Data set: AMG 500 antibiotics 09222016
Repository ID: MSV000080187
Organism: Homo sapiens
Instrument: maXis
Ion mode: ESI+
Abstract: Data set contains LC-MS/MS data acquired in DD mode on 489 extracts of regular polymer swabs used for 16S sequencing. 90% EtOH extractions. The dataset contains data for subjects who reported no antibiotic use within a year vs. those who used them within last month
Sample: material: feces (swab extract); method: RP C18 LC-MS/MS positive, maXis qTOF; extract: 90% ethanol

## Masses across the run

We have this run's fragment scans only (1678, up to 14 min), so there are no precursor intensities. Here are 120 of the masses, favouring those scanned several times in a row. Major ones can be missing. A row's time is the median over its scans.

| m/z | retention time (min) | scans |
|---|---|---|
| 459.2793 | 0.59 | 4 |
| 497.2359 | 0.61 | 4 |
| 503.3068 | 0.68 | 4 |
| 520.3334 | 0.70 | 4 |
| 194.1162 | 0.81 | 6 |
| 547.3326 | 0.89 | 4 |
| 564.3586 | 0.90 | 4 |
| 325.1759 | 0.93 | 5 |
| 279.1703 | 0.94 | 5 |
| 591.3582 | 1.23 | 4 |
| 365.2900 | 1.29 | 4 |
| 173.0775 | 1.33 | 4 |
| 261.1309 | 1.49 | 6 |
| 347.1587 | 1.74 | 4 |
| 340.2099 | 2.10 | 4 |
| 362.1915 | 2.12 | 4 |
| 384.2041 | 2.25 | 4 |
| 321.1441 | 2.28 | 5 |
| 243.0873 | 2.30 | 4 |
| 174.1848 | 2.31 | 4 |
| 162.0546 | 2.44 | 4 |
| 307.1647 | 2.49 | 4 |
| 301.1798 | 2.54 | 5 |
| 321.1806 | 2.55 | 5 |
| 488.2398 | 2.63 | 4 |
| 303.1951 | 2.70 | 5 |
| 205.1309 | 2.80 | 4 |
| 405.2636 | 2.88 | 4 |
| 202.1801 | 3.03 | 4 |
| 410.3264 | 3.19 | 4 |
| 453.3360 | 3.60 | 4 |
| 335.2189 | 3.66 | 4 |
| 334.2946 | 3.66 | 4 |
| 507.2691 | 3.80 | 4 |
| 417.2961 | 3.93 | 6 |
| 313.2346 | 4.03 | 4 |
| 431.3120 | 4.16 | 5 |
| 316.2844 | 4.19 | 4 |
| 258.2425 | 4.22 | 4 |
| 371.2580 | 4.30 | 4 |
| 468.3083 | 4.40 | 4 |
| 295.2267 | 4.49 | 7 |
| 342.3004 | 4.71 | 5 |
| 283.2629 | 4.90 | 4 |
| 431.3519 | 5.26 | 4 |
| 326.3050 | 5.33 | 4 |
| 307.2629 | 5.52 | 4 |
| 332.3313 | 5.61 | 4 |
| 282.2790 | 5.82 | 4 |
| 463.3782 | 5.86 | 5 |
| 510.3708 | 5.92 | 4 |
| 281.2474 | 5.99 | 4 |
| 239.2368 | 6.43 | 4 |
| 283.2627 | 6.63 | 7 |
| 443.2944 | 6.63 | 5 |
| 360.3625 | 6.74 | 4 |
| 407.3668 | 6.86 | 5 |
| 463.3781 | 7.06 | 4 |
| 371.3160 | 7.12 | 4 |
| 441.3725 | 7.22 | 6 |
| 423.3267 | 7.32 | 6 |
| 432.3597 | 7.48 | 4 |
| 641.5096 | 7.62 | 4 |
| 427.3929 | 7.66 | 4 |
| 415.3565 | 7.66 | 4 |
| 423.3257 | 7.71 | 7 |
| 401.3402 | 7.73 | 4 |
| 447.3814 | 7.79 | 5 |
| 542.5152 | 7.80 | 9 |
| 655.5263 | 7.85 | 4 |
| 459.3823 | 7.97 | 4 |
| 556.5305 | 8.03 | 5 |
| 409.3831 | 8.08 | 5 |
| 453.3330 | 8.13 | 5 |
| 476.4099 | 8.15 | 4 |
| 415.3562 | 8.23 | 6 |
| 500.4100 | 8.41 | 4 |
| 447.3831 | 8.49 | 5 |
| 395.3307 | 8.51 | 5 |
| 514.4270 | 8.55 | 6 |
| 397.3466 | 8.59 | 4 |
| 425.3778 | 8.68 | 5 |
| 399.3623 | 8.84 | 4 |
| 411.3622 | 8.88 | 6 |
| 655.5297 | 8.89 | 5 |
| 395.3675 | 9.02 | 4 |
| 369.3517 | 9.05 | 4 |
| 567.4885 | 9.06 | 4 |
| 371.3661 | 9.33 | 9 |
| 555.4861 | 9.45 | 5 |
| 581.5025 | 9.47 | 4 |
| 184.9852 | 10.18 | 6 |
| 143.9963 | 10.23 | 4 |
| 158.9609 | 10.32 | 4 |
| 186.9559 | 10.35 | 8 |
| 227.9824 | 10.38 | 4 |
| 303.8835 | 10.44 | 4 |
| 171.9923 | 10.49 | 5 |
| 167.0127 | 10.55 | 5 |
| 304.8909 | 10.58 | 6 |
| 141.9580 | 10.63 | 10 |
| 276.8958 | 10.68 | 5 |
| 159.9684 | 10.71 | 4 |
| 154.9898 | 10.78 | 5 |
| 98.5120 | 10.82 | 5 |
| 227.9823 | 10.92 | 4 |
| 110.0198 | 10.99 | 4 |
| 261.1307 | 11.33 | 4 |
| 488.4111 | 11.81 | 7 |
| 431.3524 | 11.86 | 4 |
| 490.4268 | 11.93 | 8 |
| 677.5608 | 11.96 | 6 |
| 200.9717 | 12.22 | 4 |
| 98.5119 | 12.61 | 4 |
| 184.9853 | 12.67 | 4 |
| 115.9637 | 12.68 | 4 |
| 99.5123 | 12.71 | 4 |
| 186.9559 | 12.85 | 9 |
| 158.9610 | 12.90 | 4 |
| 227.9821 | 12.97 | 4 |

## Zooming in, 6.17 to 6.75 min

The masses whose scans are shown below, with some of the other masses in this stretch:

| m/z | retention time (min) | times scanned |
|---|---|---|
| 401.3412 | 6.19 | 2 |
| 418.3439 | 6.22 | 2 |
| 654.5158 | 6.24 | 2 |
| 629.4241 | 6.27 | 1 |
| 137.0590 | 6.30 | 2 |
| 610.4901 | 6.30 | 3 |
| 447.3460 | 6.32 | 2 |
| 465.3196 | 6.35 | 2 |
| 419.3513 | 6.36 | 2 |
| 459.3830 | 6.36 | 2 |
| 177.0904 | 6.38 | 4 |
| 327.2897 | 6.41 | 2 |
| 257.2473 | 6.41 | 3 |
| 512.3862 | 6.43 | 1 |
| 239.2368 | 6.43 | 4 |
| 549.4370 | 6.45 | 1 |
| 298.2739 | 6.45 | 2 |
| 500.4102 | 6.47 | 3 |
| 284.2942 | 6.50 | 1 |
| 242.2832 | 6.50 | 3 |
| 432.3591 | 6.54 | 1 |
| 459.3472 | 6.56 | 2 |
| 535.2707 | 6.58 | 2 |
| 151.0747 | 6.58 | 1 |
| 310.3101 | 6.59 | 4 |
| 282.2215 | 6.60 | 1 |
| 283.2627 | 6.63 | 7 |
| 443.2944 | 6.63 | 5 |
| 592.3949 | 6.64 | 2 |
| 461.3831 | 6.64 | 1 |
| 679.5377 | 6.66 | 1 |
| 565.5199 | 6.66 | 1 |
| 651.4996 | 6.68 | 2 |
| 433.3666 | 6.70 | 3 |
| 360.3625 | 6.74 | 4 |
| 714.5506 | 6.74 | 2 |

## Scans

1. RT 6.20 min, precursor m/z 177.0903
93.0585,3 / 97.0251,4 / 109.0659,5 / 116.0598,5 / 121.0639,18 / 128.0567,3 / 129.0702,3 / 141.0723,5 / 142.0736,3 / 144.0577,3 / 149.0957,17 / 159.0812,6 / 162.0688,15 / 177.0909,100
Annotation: The ion is C11H13O2+. A better scan would help confirm this.

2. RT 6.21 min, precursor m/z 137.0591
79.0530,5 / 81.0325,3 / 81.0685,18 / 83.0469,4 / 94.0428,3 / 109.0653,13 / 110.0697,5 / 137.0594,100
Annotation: Best ion formula, uncertain: C8H9O2+. The call may need more than this one scan.

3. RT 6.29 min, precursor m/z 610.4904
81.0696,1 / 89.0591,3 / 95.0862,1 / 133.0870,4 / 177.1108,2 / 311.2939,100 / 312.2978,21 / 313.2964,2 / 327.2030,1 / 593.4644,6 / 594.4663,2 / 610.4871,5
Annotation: Tentatively CCCCCCCCCCCCCCCCCC(=O)OCCOCCOCCOCCOCCOCCOCCO or a related isomer (C32H64O9, [M+NH4]+). (p = 0.58). Class: Fatty Acyls.
Assigned peaks: 311.2939 C20H39O2+ | 610.4871 precursor

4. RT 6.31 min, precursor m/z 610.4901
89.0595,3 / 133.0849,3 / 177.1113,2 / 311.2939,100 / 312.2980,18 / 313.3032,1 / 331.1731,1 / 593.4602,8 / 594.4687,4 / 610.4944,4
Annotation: Tentatively CCCCCCCCCCCCCCCCCC(=O)OCCOCCOCCOCCOCCOCCOCCO or a related isomer (C32H64O9, [M+NH4]+). (p = 0.58). Class: Fatty Acyls.
Assigned peaks: 311.2939 C20H39O2+ | 593.4602 C32H65O9+ (loss of NH3)

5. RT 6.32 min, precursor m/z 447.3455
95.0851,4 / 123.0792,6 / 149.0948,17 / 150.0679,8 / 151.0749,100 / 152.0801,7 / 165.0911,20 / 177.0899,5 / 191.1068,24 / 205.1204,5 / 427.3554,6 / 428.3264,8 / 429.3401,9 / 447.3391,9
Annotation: Tentatively 13'-Carboxy-gamma-tocopherol, Cc1c(O)cc2c(c1C)OC(C)(CCCC(C)CCCC(C)CCCC(C)C(=O)O)CC2 or a related isomer (C28H46O4, [M+H]+). (p = 0.51). Class: Prenol lipids.
Assigned peaks: 123.0792 C8H11O+ | 149.0948 C10H13O+ | 151.0749 C9H11O2+ | 165.0911 C10H13O2+ | 177.0899 C11H13O2+ | 191.1068 C12H15O2+

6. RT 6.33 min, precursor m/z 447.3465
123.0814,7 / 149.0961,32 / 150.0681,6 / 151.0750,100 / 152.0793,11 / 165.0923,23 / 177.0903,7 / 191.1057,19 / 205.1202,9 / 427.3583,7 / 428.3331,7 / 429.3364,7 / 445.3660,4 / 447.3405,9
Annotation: Tentatively 13'-Carboxy-gamma-tocopherol, Cc1c(O)cc2c(c1C)OC(C)(CCCC(C)CCCC(C)CCCC(C)C(=O)O)CC2 or a related isomer (C28H46O4, [M+H]+). (p = 0.50).
Assigned peaks: 149.0961 C10H13O+ | 151.0750 C9H11O2+ | 177.0903 C11H13O2+ | 191.1057 C12H15O2+ | 429.3364 C28H45O3+ (loss of H2O) | 447.3405 precursor

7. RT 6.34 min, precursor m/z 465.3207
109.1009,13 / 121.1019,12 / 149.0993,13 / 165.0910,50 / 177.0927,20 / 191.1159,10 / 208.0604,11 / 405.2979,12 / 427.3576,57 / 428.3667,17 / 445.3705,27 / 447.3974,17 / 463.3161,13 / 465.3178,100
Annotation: Precursor loses C2H4O2 to 405.2979. Small ions: 165.0910 C10H13O2+, 109.1009 C8H13+. No formula scored well. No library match.

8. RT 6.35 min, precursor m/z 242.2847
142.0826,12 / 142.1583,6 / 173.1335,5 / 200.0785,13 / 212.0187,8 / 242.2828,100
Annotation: Best ion formula, uncertain: C16H36N+.

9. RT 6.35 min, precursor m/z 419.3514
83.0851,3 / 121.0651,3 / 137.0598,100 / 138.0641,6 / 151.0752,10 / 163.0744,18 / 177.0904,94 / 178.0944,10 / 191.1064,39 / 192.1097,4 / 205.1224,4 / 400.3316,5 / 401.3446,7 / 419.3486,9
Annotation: The ion is C27H47O3+. (p = 1.00).
Assigned peaks: 137.0598 C8H9O2+ | 151.0752 C9H11O2+ | 163.0744 C10H11O2+ | 177.0904 C11H13O2+ | 191.1064 C12H15O2+ | 205.1224 C13H17O2+ | 419.3486 precursor

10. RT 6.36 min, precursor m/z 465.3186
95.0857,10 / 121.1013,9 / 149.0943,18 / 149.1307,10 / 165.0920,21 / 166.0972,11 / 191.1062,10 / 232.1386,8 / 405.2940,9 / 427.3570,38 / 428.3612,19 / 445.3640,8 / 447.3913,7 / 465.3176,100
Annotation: Small ions: 121.1013 C9H13+, 95.0857 C7H11+. No formula scored well. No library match.

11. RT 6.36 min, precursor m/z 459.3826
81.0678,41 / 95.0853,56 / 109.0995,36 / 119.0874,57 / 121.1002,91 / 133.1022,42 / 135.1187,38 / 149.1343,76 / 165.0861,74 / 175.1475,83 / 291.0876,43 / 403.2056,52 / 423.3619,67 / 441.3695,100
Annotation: The ion is C30H51O3+. Much of the strong signal is not assigned to this ion.

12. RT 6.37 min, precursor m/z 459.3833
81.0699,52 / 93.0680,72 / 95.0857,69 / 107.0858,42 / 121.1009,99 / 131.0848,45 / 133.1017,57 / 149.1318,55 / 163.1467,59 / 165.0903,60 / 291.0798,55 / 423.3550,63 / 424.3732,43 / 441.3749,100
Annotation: The ion is C30H51O3+.

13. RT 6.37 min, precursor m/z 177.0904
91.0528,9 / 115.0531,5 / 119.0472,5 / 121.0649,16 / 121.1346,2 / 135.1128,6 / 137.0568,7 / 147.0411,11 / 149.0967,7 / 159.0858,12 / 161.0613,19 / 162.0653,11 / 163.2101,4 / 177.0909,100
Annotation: The ion is C11H13O2+. A better scan would help confirm this.

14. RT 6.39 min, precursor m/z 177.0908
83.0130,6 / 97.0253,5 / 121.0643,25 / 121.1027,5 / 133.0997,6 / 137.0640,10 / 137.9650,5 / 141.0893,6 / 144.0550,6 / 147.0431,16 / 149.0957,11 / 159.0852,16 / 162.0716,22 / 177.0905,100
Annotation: Likely formula C11H12O2 ([M+H]+, ion C11H13O2+).

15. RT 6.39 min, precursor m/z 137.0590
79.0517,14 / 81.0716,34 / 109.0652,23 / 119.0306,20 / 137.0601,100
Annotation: Best ion formula, uncertain: C8H9O2+. Possibly formed in the source.

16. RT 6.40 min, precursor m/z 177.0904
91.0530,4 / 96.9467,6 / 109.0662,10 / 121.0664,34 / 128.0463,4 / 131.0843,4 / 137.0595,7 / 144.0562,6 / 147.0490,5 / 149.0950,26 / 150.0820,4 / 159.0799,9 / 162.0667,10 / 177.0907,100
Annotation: Likely formula C11H12O2 ([M+H]+, ion C11H13O2+). A better scan would help confirm this. (p = 0.82).
Ranked candidates for C11H12O2 [M+H]+: 6-Methoxy-1-tetralone, COc1ccc2c(c1)CCCC2=O, p=32% | 7-Methoxy-3,4-dihydro-1(2H)-naphthalenone, COc1ccc2c(c1)C(=O)CCC2, p=12% | 6-methoxy-2-methyl-2,3-dihydroinden-1-one, COc1ccc2c(c1)C(=O)C(C)C2, p=3% | Cc1cc2c(cc1O)CC(C)C2=O (in silico), p=3% | not listed, p=50%
Assigned peaks: 91.0530 C7H7+ (loss of C4H6O2) | 131.0843 C10H11+ (loss of CH2O2) | 137.0595 C8H9O2+ (loss of C3H4) | 144.0562 C10H8O+• | 149.0950 C10H13O+ (loss of CO) | 159.0799 C11H11O+ (loss of H2O) | 162.0667 C10H10O2+• | 177.0907 precursor

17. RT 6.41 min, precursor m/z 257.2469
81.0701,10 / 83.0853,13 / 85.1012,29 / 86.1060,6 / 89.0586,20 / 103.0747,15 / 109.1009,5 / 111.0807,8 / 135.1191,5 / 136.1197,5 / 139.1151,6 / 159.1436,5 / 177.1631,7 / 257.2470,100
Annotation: The ion is C16H33O2+. (p = 1.00). Class: Fatty Acyls.
Ranked candidates for C16H32O2 [M+H]+: Methyl pentadecanoate, CCCCCCCCCCCCCCC(=O)OC, p=14% | Palmitic acid, CCCCCCCCCCCCCCCC(=O)O, p=3% | not listed, p=83%
Assigned peaks: 81.0701 C6H9+ | 83.0853 C6H11+ | 85.1012 C6H13+ | 103.0747 C5H11O2+ | 109.1009 C8H13+ | 111.0807 C7H11O+ | 177.1631 C13H21+ | 257.2470 precursor

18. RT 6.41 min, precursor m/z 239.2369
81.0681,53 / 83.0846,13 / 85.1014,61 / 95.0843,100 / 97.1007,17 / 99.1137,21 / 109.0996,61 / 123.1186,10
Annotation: The ion is C16H31O+. A better scan would help confirm this. (p = 0.98).
Ranked candidates for C16H32O2 [M+H-H2O]+: Palmitic acid, CCCCCCCCCCCCCCCC(=O)O, p=32% | 2,3-dimethyltetradecanoic acid, CCCCCCCCCCCC(C)C(C)C(=O)O, p=6% | not listed, p=62%
Assigned peaks: 83.0846 C6H11+ | 85.1014 C6H13+ | 95.0843 C7H11+ | 97.1007 C7H13+

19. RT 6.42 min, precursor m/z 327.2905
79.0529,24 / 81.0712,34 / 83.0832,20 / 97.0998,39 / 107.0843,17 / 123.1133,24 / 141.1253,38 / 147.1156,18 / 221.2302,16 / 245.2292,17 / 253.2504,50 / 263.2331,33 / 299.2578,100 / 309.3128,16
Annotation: The ion is C20H39O3+. A better scan would help confirm this.

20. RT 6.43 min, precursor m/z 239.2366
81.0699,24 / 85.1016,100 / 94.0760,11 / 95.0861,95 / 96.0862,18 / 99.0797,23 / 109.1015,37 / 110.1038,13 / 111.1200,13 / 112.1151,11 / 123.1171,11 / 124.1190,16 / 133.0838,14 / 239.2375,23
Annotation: The ion is C16H31O+. A better scan would help confirm this. (p = 0.98).
Ranked candidates for C16H32O2 [M+H-H2O]+: Palmitic acid, CCCCCCCCCCCCCCCC(=O)O, p=32% | 2,3-dimethyltetradecanoic acid, CCCCCCCCCCCC(C)C(C)C(=O)O, p=6% | not listed, p=62%
Assigned peaks: 81.0699 C6H9+ | 85.1016 C6H13+ | 95.0861 C7H11+ | 99.0797 C6H11O+ | 109.1015 C8H13+ | 123.1171 C9H15+ | 239.2375 precursor

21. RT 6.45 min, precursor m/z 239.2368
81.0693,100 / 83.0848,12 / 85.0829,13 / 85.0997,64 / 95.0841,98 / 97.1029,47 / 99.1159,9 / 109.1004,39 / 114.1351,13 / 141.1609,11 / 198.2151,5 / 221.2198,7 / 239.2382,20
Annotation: The ion is C16H31O+. A better scan would help confirm this.

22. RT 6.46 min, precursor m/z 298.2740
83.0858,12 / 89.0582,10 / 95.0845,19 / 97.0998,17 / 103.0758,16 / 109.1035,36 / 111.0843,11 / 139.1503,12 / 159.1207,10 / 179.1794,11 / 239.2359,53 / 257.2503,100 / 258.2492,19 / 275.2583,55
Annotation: Best ion formula, uncertain: C18H36NO2+. Another ion of the same compound would help confirm this. Much of the strong signal is not assigned to this ion.

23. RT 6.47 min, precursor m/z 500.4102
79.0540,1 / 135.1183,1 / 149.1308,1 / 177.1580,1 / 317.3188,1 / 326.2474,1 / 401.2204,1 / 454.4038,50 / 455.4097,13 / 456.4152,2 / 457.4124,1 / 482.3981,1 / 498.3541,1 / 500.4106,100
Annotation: Precursor loses CH2O2 to 454.4038. Candidate ion formulas, none certain: C32H54NO3+ 0.95. If right, neutral C32H53NO3, [M+H]+. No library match.

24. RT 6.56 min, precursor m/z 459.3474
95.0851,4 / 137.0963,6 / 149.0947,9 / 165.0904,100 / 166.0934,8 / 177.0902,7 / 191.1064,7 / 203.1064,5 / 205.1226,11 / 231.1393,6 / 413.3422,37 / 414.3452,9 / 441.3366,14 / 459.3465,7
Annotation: Likely formula C29H46O4 ([M+H]+, ion C29H47O4+). (p = 0.87). Class: Prenol lipids.
Assigned peaks: 95.0851 C7H11+ | 137.0963 C9H13O+ | 149.0947 C10H13O+ | 165.0904 C10H13O2+ | 177.0902 C11H13O2+ | 191.1064 C12H15O2+ | 203.1064 C13H15O2+ | 441.3366 C29H45O3+ (loss of H2O) | 459.3465 precursor

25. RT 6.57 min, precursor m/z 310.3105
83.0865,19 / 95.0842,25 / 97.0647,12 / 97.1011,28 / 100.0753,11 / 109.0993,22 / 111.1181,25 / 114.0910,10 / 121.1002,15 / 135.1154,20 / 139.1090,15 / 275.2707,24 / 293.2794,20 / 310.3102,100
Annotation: The ion is C20H40NO+. A better scan would help confirm this.

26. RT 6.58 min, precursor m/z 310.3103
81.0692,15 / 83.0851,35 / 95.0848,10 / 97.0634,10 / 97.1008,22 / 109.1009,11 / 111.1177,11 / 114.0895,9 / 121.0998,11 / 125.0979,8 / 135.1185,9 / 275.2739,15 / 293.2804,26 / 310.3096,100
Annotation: A weak lead: FA 20:1 amide, C20H39NO, [M+H]+. A better scan would help confirm this. (p = 0.54).
Assigned peaks: 81.0692 C6H9+ | 83.0851 C6H11+ | 95.0848 C7H11+ | 97.0634 C6H9O+ | 97.1008 C7H13+ | 109.1009 C8H13+ | 121.0998 C9H13+ | 310.3096 precursor

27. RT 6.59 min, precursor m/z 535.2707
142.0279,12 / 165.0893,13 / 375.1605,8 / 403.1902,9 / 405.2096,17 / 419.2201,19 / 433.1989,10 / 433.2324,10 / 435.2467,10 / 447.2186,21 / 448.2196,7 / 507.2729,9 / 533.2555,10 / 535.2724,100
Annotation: Precursor loses CO to 507.2729. No formula scored well. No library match.

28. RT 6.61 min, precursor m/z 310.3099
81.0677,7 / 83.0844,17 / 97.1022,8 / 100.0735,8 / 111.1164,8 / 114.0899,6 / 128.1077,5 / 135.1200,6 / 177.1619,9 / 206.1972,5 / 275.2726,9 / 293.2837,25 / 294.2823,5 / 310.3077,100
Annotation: The ion is C20H40NO+.

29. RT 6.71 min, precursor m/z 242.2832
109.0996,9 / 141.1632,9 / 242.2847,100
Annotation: Best ion formula, uncertain: C16H36N+. A better scan would help confirm this.

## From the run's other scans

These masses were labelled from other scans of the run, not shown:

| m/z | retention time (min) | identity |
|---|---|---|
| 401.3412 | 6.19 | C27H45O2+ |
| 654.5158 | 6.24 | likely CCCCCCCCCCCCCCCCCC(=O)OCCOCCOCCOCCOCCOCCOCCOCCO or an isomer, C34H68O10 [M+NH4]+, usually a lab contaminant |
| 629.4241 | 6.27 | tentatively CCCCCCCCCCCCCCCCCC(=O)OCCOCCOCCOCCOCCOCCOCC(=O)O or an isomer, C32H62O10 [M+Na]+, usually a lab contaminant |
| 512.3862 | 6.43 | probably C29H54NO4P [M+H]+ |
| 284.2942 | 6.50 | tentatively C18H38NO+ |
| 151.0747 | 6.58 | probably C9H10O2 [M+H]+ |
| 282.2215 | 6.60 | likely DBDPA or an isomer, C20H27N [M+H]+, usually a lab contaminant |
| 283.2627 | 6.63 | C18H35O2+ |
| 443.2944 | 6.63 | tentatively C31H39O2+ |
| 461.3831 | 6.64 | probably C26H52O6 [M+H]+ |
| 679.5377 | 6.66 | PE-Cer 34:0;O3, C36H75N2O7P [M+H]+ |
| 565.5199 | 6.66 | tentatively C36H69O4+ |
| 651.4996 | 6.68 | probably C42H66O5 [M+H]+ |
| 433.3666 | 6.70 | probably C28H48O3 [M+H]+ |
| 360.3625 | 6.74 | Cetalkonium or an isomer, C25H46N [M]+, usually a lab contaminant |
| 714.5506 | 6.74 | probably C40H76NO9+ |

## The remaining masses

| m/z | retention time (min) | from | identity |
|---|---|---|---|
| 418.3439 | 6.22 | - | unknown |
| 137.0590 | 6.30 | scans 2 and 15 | tentatively C8H9O2+ |
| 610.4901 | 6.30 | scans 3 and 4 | tentatively CCCCCCCCCCCCCCCCCC(=O)OCCOCCOCCOCCOCCOCCOCCO or an isomer, C32H64O9 [M+NH4]+, usually a lab contaminant |
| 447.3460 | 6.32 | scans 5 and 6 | tentatively 13'-Carboxy-gamma-tocopherol or an isomer, C28H46O4 [M+H]+ |
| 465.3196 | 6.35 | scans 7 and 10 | unknown |
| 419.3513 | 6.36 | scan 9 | C27H47O3+ |
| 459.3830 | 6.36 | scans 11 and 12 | probably C30H51O3+ (the spectrum may be mixed) |
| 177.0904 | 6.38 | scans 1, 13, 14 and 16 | probably C11H12O2 [M+H]+ |
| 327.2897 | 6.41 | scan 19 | probably C20H39O3+ |
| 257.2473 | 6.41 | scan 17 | C16H33O2+ |
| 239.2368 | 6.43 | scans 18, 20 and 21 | probably C16H31O+ |
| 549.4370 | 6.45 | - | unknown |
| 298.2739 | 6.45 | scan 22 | tentatively C18H36NO2+ (the spectrum may be mixed) |
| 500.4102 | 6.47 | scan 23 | unknown |
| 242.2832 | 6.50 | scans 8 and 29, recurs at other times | tentatively C16H36N+ (perhaps background, or a peak's tail) |
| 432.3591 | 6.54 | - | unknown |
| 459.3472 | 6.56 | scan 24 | probably C29H46O4 [M+H]+ |
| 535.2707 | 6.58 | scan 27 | unknown |
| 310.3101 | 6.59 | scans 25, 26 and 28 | tentatively FA 20:1 amide, C20H39NO [M+H]+ |
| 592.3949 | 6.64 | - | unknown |